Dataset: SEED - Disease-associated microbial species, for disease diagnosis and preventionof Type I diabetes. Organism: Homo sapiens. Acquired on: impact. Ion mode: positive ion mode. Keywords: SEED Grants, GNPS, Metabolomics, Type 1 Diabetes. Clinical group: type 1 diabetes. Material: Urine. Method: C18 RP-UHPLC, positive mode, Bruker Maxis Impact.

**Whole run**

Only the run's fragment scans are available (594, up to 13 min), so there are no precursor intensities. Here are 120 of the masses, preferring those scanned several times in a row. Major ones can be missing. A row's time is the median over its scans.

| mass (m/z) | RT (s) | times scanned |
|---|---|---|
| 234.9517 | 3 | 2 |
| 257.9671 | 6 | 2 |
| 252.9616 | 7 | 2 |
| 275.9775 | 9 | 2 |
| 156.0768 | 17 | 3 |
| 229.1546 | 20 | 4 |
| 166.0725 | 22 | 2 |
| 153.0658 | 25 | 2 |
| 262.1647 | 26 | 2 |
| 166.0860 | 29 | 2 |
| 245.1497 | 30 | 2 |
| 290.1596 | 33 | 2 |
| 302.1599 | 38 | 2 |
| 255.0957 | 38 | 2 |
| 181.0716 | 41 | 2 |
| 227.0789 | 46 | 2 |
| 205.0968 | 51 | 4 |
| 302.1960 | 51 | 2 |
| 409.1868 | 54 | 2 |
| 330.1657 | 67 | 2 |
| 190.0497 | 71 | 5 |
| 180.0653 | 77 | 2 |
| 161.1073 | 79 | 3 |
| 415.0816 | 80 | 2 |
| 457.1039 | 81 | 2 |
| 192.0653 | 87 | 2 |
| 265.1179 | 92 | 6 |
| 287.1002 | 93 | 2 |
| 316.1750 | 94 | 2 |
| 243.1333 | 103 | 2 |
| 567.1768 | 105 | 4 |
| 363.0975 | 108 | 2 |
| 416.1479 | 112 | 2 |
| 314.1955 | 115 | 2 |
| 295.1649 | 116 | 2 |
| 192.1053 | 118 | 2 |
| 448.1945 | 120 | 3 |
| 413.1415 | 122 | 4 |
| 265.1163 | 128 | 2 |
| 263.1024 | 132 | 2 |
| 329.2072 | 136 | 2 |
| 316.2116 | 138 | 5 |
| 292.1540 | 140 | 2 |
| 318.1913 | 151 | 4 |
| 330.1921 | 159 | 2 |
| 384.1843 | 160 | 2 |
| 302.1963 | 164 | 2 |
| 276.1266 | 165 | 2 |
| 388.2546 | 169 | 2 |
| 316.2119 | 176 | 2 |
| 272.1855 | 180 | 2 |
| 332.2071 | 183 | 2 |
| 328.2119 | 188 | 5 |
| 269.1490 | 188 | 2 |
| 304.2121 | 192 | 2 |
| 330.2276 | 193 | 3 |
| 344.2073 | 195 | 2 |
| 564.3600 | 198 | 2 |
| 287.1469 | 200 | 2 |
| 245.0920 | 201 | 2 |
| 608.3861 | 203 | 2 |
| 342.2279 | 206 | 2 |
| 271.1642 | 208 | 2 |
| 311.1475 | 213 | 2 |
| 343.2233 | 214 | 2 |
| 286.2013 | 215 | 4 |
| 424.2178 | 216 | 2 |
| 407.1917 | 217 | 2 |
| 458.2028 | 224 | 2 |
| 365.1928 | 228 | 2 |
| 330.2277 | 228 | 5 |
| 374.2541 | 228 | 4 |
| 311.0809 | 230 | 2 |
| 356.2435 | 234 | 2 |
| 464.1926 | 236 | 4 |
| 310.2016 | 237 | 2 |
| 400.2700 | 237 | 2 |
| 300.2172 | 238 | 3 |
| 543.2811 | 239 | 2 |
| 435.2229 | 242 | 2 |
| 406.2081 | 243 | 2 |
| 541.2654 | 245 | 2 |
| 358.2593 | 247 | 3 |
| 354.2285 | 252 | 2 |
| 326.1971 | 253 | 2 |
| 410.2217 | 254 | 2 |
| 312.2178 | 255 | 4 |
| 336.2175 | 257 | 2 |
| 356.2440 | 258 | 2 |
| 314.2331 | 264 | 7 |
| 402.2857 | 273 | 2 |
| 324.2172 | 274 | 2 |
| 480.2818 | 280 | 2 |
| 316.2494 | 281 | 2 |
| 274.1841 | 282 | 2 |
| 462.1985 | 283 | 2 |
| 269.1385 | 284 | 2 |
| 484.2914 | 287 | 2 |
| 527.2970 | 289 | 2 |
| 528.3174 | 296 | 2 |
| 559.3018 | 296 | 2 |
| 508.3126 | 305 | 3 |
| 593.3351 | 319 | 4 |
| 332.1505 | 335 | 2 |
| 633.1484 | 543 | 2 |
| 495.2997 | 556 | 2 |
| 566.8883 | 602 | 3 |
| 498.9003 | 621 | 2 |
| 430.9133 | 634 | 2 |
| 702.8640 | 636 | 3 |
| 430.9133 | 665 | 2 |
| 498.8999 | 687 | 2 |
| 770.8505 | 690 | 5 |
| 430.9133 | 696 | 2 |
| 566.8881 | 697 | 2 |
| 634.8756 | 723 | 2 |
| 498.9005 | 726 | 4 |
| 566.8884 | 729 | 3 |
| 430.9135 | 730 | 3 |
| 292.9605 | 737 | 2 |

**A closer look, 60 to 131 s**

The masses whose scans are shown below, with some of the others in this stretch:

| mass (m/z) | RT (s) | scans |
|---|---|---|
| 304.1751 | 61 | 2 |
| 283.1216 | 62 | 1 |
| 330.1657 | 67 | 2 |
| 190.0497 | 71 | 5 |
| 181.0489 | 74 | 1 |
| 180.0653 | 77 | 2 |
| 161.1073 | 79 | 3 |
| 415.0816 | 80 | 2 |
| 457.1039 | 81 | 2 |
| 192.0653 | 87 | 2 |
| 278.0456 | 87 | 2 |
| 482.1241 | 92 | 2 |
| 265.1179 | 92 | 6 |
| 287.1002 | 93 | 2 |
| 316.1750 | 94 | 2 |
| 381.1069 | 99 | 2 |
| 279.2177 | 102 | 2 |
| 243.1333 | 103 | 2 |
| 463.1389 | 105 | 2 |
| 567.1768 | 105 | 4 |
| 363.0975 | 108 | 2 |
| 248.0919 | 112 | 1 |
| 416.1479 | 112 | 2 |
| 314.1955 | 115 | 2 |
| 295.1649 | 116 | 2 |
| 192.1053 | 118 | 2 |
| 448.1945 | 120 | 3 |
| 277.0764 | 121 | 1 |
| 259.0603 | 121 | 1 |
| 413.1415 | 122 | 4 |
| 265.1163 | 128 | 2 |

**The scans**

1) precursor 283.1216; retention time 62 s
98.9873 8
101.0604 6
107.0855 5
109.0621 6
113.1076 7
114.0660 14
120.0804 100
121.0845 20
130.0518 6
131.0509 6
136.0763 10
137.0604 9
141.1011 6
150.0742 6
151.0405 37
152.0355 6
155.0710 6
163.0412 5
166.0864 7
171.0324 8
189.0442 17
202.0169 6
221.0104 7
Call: Fragments with one fitting formula: 137.0604 C8H9O2+, 136.0763 C8H10NO+, 120.0804 C8H10N+, 114.0660 C4H8N3O+, 113.1076 C6H13N2+, 107.0855 C8H11+, 101.0604 C5H9O2+. No confident formula. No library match.

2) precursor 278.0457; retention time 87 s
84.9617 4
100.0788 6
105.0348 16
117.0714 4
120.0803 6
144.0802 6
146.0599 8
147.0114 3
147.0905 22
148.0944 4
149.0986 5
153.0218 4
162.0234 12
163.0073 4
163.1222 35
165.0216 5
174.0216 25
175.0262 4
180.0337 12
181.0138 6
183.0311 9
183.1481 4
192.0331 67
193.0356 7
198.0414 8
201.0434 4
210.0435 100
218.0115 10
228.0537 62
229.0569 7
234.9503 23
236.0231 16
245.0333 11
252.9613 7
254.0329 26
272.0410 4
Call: Fragments with one fitting formula: 144.0802 C10H10N+, 120.0803 C8H10N+. No confident formula. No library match.

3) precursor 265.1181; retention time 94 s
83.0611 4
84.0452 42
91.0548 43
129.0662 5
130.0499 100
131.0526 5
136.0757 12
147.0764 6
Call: Level 2: Phenylacetylglutamine | C13H16N2O4 | [M+H]+ | NC(=O)CCC(NC(=O)Cc1ccccc1)C(=O)O. (Organic acids and derivatives / Carboxylic acids and derivatives).
Peaks:
m/z 83.0611 C4H7N2+
m/z 84.0452 C4H6NO+
m/z 91.0548 C7H7+ benzyl/tropylium
m/z 129.0662 C5H9N2O2+
m/z 130.0499 C5H8NO3+ (piece *C(CCC(N)=O)C(=O)O)
m/z 136.0757 C8H10NO+ (piece *NC(=O)Cc1ccccc1)
m/z 147.0764 C5H11N2O3+ (piece *NC(CCC(N)=O)C(=O)O)

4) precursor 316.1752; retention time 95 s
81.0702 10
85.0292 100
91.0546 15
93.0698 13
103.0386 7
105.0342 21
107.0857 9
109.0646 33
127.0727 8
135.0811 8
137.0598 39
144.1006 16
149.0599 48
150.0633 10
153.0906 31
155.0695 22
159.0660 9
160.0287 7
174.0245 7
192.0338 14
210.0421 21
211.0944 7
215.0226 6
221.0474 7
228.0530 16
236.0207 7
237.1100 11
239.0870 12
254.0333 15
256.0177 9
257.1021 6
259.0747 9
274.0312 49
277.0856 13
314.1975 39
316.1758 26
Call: Level 3: CAR 8:2;O2 | C15H25NO6 | [M+H]+.
Peaks:
m/z 81.0702 C6H9+
m/z 85.0292 C4H5O2+
m/z 91.0546 C7H7+
m/z 93.0698 C7H9+
m/z 103.0386 C4H7O3+
m/z 105.0342 C7H5O+
m/z 107.0857 C8H11+
m/z 109.0646 C7H9O+
m/z 135.0811 C9H11O+
m/z 137.0598 C8H9O2+
m/z 149.0599 C9H9O2+
m/z 153.0906 C9H13O2+
m/z 155.0695 C8H11O3+
m/z 159.0660 C7H11O4+
m/z 257.1021 C12H17O6+
m/z 316.1758 C15H26NO6+ (precursor)

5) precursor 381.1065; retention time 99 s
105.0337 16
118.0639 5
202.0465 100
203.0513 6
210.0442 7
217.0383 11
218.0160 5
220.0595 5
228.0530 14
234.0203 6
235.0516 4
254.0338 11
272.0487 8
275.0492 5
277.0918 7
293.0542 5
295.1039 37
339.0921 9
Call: Ion formula C18H18N2NaO6+; adduct and structure open. (p = 0.96). Class: Benzene and substituted derivatives.
Peaks:
m/z 105.0337 C7H5O+
m/z 202.0465 C9H9NNaO3+
m/z 220.0595 C11H10NO4+
m/z 228.0530 C12H8N2O3+•
m/z 295.1039 C15H16N2NaO3+

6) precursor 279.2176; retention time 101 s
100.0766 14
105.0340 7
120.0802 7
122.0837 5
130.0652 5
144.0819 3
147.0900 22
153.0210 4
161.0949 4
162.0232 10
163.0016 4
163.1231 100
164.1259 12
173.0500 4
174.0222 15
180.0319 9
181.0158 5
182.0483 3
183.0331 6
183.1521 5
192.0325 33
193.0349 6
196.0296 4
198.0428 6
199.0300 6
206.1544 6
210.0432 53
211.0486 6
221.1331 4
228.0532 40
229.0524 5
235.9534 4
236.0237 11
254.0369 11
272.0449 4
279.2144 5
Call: Fragments with one fitting formula: 163.1231 C10H15N2+, 120.0802 C8H10N+, 100.0766 C5H10NO+. No confident formula. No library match.

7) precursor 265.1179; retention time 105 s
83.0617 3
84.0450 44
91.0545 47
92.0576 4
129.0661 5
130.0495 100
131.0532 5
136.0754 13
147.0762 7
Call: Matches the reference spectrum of Phenylacetylglutamine. Formula C13H16N2O4, ion [M+H]+, structure NC(=O)CCC(NC(=O)Cc1ccccc1)C(=O)O. (Carboxylic acids and derivatives).
Peaks:
m/z 84.0450 C4H6NO+
m/z 91.0545 C7H7+ benzyl/tropylium
m/z 129.0661 C5H9N2O2+
m/z 130.0495 C5H8NO3+ (piece *C(CCC(N)=O)C(=O)O)
m/z 136.0754 C8H10NO+ (piece *NC(=O)Cc1ccccc1)
m/z 147.0762 C5H11N2O3+ (piece *NC(CCC(N)=O)C(=O)O)

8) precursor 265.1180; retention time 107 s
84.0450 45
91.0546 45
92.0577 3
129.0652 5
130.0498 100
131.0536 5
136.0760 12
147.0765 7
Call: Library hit: Phenylacetylglutamine; C13H16N2O4; [M+H]+; c1cccc(CC(=O)NC(CCC(N)=O)C(=O)O)c1. (Carboxylic acids and derivatives).
Peaks:
m/z 84.0450 C4H6NO+
m/z 91.0546 C7H7+ benzyl/tropylium
m/z 129.0652 C5H9N2O2+
m/z 130.0498 C5H8NO3+ (piece *C(CCC(N)=O)C(=O)O)
m/z 136.0760 C8H10NO+ (piece *NC(=O)Cc1ccccc1)
m/z 147.0765 C5H11N2O3+ (piece *NC(CCC(N)=O)C(=O)O)

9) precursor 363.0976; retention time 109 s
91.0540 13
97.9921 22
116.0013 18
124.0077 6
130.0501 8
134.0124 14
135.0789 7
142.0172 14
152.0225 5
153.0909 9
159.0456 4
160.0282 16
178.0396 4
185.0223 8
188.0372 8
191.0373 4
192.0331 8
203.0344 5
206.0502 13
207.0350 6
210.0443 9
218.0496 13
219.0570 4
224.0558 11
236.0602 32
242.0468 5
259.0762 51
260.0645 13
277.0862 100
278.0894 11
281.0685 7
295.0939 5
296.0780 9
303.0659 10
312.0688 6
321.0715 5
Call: Fragments with one fitting formula: 130.0501 C5H8NO3+, 91.0540 C7H7+. No confident formula. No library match.

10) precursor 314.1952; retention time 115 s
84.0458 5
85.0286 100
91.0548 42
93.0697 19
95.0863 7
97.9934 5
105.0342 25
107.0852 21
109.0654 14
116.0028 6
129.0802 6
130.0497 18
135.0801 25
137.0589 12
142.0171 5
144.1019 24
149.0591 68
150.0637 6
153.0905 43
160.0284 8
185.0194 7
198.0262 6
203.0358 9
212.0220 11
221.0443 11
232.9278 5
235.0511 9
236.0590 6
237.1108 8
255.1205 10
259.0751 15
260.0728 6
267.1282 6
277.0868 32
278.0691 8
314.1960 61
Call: Fragments are those of a acylcarnitine. Mass fits CAR 9:2;O, C16H27NO5, as [M+H]+. The places of the oxygens and of any double bond are not determined.
Peaks:
m/z 85.0286 C4H5O2+
m/z 91.0548 C7H7+
m/z 93.0697 C7H9+
m/z 95.0863 C7H11+
m/z 105.0342 C7H5O+
m/z 107.0852 C8H11+
m/z 109.0654 C7H9O+
m/z 130.0497 C5H8NO3+
m/z 135.0801 C9H11O+
m/z 137.0589 C8H9O2+
m/z 144.1019 C7H14NO2+
m/z 149.0591 C9H9O2+
m/z 153.0905 C9H13O2+
m/z 237.1108 C13H17O4+
m/z 314.1960 C16H28NO5+ (precursor)

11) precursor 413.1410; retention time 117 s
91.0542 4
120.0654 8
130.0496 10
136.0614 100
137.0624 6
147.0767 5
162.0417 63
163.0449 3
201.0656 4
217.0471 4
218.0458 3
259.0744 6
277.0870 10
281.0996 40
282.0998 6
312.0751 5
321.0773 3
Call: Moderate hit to N6-Threonylcarbamoyladenosine, CC(O)C(NC(=O)Nc1ncnc2c1ncn2C1OC(CO)C(O)C1O)C(=O)O; C15H20N6O8 as [M+H]+. The formula is firmer than the structure. Compound class: Nucleosides, nucleotides, and analogues > Purine nucleosides.
Peaks:
m/z 120.0654 C4H10NO3+
m/z 162.0417 C6H4N5O+
m/z 281.0996 C10H13N6O4+
m/z 282.0998 C14H12N5O2+

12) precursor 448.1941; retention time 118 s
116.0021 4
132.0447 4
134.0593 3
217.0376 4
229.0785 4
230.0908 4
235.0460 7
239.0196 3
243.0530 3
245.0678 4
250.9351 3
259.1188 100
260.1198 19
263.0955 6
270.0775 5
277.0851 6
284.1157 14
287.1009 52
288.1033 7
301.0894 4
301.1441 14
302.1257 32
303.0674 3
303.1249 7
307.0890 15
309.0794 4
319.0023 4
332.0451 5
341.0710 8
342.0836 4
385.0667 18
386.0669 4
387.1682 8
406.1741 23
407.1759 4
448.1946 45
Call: Tentatively NC1=NC2NCC(CNc3ccc(C(=O)NC(CCC(=O)O)C(=O)O)cc3)NC2C(=O)N1 (C19H25N7O6, [M+H]+). (p = 0.54). Class: Carboxylic acids and derivatives. This scan alone may not settle the call.
Ranked candidates for C19H25N7O6 [M+H]+:
NC1=NC2NCC(CNc3ccc(C(=O)NC(CCC(=O)O)C(=O)O)cc3)NC2C(=O)N1, p=54%
something else, p=46%
Peaks:
m/z 235.0460 C9H7N4O4+
m/z 245.0678 C11H9N4O3+
m/z 287.1009 C13H13N5O3+•
m/z 301.0894 C9H13N6O6+
m/z 302.1257 C14H16N5O3+
m/z 303.1249 C18H15N4O+
m/z 406.1741 C18H24N5O6+
m/z 448.1946 C19H26N7O6+ (precursor)

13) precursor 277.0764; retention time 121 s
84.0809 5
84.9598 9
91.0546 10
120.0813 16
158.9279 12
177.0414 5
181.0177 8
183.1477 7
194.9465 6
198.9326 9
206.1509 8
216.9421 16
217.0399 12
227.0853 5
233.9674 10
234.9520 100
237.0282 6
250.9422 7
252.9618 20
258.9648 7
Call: Fragments with one fitting formula: 120.0813 C8H10N+, 91.0546 C7H7+, 84.0809 C5H10N+. No confident formula. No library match.

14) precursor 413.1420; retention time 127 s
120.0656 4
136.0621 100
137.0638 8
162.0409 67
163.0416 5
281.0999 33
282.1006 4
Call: Level 2: N6-Threonylcarbamoyladenosine | C15H20N6O8 | [M+H]+ | CC(O)C(NC(=O)Nc1ncnc2c1ncn2C1OC(CO)C(O)C1O)C(=O)O. (Nucleosides, nucleotides, and analogues > Purine nucleosides).
Peaks:
m/z 120.0656 C4H10NO3+ (piece *NC(C(=O)O)C(C)O)
m/z 136.0621 C5H6N5+ protonated adenine
m/z 162.0409 C6H4N5O+
m/z 281.0999 C10H13N6O4+ (piece *n1cnc2c(NC(=O)NC(C(=O)O)C(C)O)ncnc21)

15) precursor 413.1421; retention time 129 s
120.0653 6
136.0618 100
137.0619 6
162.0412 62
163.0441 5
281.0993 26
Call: C15H20N6O8, seen as [M+H]+. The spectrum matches N6-Threonylcarbamoyladenosine, CC(O)C(NC(=O)Nc1ncnc2c1ncn2C1OC(CO)C(O)C1O)C(=O)O (MSI level 2). Compound class: Nucleosides, nucleotides, and analogues > Purine nucleosides.
Peaks:
m/z 120.0653 C4H10NO3+ (piece *NC(C(=O)O)C(C)O)
m/z 136.0618 C5H6N5+ protonated adenine
m/z 162.0412 C6H4N5O+
m/z 281.0993 C10H13N6O4+ (piece *n1cnc2c(NC(=O)NC(C(=O)O)C(C)O)ncnc21)

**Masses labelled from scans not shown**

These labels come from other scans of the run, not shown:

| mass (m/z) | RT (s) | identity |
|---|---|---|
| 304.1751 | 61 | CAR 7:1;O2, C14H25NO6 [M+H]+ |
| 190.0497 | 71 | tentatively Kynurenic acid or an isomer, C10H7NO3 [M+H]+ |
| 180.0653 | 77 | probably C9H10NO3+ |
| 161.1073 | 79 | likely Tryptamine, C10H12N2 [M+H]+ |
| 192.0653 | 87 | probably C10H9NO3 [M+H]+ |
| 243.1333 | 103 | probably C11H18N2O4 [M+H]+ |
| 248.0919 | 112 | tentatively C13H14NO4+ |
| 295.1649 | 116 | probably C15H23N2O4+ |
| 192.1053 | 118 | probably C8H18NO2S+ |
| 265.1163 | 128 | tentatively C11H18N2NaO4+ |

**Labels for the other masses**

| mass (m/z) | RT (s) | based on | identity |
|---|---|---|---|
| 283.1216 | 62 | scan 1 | not assigned |
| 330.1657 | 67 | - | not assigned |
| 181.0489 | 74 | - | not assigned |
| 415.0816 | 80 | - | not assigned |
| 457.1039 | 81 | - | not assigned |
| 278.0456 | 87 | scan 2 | not assigned |
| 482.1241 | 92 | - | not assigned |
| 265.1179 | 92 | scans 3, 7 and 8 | putatively Phenylacetylglutamine, C13H16N2O4 [M+H]+ |
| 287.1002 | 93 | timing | probably [M+Na]+ of the molecule that gives 265.1179 (putatively Phenylacetylglutamine) |
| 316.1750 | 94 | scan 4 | CAR 8:2;O2, C15H25NO6 [M+H]+ |
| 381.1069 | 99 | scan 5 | C18H18N2NaO6+ |
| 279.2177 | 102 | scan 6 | not assigned |
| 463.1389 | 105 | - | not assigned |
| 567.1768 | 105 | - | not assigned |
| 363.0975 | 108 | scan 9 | not assigned |
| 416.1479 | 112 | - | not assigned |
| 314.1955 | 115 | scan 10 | CAR 9:2;O, C16H27NO5 [M+H]+ |
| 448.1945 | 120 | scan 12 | tentatively NC1=NC2NCC(CNc3ccc(C(=O)NC(CCC(=O)O)C(=O)O)cc3)NC2C(=O)N1, C19H25N7O6 [M+H]+ |
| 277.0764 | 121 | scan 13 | not assigned |
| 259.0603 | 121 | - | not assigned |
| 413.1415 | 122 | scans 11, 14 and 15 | putatively N6-Threonylcarbamoyladenosine, C15H20N6O8 [M+H]+ |

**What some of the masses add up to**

- At 92 s, 2 masses probably come from one molecule, putatively Phenylacetylglutamine (C13H16N2O4): 265.1179 [M+H]+ and 287.1002 [M+Na]+.